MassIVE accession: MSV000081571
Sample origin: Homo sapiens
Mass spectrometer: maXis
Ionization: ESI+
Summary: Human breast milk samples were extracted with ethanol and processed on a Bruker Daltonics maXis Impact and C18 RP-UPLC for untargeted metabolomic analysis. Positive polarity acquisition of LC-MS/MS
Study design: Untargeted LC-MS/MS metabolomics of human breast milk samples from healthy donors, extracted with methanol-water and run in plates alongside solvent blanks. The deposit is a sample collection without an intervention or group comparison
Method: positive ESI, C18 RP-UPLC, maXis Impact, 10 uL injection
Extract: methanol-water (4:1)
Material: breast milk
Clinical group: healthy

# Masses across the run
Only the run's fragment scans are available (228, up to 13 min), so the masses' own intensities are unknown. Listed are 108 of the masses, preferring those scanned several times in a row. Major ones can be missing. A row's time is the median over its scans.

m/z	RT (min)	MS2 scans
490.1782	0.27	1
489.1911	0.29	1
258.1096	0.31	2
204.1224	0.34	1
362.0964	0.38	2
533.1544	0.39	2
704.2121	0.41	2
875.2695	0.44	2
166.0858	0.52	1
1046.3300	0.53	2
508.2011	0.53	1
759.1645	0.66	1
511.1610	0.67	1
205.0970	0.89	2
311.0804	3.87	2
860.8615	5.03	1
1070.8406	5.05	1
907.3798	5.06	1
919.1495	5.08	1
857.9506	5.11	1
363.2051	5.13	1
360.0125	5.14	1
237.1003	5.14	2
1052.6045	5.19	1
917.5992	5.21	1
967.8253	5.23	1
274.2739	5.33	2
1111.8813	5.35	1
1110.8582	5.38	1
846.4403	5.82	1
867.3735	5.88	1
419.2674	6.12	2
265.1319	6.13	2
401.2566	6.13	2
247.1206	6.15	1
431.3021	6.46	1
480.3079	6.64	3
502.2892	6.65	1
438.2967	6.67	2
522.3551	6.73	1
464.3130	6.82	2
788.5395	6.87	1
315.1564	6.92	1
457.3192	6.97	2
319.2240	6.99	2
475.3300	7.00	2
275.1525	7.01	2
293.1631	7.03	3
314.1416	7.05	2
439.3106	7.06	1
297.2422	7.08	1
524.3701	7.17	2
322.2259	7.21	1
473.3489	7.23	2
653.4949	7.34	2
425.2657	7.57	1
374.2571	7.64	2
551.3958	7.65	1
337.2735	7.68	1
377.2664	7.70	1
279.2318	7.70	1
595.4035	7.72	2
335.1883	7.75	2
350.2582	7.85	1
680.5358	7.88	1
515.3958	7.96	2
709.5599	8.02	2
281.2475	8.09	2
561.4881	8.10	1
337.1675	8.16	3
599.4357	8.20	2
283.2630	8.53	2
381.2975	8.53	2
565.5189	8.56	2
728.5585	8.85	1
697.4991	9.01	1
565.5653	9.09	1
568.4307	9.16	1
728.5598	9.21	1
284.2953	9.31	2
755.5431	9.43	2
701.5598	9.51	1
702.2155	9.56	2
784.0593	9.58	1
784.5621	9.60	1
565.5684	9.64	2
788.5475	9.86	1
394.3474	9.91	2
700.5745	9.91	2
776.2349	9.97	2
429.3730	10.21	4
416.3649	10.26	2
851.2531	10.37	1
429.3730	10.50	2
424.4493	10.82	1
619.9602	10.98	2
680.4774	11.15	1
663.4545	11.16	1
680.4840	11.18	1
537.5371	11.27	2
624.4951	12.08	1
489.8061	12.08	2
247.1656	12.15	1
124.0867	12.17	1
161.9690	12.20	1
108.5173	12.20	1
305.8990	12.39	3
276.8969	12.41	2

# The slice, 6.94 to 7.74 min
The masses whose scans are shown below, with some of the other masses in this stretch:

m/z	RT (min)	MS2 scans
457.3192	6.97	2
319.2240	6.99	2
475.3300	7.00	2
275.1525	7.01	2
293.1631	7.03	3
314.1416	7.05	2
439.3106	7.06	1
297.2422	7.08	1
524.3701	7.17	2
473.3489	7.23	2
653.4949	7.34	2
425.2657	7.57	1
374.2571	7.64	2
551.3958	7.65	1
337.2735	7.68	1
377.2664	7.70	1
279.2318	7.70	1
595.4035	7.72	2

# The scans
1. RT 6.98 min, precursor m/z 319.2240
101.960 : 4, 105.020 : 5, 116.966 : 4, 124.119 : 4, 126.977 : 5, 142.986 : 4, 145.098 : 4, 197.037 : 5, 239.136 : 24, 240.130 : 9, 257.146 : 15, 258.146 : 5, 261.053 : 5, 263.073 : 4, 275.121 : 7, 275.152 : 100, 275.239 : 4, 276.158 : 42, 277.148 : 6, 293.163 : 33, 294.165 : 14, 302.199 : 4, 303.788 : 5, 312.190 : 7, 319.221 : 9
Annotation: Ion formula C18H32NaO3+; adduct and structure open. Another ion of the same compound would help confirm this. Much of the strong signal is not assigned to this ion.

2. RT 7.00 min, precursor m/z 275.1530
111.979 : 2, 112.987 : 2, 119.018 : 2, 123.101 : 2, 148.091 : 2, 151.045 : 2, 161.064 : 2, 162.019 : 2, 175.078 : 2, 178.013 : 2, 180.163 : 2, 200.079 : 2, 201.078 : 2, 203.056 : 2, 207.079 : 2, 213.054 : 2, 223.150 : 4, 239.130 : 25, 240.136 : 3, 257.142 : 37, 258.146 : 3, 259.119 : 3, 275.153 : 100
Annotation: Mass differences fit H2O to 257.142, 2 H2O to 239.130.

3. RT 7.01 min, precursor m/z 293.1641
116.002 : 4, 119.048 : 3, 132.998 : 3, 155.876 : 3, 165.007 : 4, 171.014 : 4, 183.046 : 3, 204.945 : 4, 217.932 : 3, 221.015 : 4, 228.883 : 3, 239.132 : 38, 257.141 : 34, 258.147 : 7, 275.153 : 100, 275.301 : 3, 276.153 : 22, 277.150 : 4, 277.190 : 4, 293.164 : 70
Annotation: Mass differences fit H2O to 275.153, 3 H2O to 239.132.

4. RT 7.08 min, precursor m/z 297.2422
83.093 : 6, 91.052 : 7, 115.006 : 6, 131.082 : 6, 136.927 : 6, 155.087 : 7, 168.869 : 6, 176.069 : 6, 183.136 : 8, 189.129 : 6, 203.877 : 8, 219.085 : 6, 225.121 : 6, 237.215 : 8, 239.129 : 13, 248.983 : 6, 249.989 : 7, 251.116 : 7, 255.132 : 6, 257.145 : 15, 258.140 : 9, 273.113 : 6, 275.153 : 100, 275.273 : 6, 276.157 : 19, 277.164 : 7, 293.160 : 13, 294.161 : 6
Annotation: Best ion formula, uncertain: C18H33O3+. This scan alone may not settle the call. Much of the strong signal is not assigned to this ion.

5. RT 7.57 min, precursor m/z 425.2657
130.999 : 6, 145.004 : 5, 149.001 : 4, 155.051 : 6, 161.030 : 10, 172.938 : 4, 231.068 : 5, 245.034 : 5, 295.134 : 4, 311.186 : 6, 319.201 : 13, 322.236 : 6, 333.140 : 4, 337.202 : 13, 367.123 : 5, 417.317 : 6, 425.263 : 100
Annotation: Best ion formula, uncertain: C25H38NaO4+. Another ion of the same compound would help confirm this.

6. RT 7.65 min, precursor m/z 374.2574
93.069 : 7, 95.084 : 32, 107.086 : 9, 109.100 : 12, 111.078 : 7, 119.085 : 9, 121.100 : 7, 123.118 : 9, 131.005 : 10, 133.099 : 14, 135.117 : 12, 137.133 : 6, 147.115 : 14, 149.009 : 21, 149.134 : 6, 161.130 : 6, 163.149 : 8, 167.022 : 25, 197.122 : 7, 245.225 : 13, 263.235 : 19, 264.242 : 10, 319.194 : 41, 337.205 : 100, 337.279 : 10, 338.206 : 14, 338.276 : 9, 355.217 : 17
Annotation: Low-mass fragments fit 137.133 C10H17+, 135.117 C10H15+, 121.100 C9H13+, 119.085 C9H11+, 109.100 C8H13+, 95.084 C7H11+, 93.069 C7H9+.

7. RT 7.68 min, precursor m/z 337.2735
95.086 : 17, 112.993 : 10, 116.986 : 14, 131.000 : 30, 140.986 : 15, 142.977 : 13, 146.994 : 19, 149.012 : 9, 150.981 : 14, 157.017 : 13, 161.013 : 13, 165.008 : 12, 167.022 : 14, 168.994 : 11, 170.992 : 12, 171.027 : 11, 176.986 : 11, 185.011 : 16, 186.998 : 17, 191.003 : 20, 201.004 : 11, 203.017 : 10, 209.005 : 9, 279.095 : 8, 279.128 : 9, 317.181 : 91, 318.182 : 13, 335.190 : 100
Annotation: Best ion formula, uncertain: C21H37O3+. This scan alone may not settle the call. Much of the strong signal is not assigned to this ion.

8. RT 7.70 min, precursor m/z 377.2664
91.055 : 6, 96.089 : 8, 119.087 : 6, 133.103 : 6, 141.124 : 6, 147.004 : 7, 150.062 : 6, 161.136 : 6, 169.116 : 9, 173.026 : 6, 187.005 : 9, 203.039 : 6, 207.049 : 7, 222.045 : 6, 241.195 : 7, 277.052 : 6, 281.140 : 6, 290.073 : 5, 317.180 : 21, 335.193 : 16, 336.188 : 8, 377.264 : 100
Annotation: Ion formula C21H38NaO4+; adduct and structure open. Another ion of the same compound would help confirm this.

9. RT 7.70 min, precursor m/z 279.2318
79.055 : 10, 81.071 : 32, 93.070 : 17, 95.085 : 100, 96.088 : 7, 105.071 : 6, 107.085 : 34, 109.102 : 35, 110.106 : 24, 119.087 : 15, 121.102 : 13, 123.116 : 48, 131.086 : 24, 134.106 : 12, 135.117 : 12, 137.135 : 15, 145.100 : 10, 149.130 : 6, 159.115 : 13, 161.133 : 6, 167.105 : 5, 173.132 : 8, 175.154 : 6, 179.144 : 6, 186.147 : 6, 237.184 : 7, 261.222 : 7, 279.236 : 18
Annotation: Probably FA 18:3, C18H30O2, as [M+H]+.
Peak assignments:
- 93.070 = C7H9+
- 95.085 = C7H11+
- 107.085 = C8H11+
- 109.102 = C8H13+
- 121.102 = C9H13+
- 131.086 = C10H11+
- 135.117 = C10H15+
- 145.100 = C11H13+
- 161.133 = C12H17+
- 237.184 = C15H25O2+ (C3H6 lost)
- 261.222 = C18H29O+ (H2O lost)

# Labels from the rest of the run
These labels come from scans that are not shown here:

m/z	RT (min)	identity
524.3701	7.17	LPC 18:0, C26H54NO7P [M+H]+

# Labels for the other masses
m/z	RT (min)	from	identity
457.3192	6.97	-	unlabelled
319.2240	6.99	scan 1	probably C18H32NaO3+ (the spectrum may be mixed)
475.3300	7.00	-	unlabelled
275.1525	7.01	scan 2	unlabelled
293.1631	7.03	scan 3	unlabelled
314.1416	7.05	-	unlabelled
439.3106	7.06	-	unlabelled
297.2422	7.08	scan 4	tentatively C18H33O3+ (the spectrum may be mixed)
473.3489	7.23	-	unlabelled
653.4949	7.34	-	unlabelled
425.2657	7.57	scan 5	tentatively C25H38NaO4+
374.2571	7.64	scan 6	unlabelled
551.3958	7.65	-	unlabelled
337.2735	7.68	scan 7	tentatively C21H37O3+ (the spectrum may be mixed)
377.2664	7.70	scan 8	probably C21H38NaO4+
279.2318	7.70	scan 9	likely FA 18:3, C18H30O2 [M+H]+
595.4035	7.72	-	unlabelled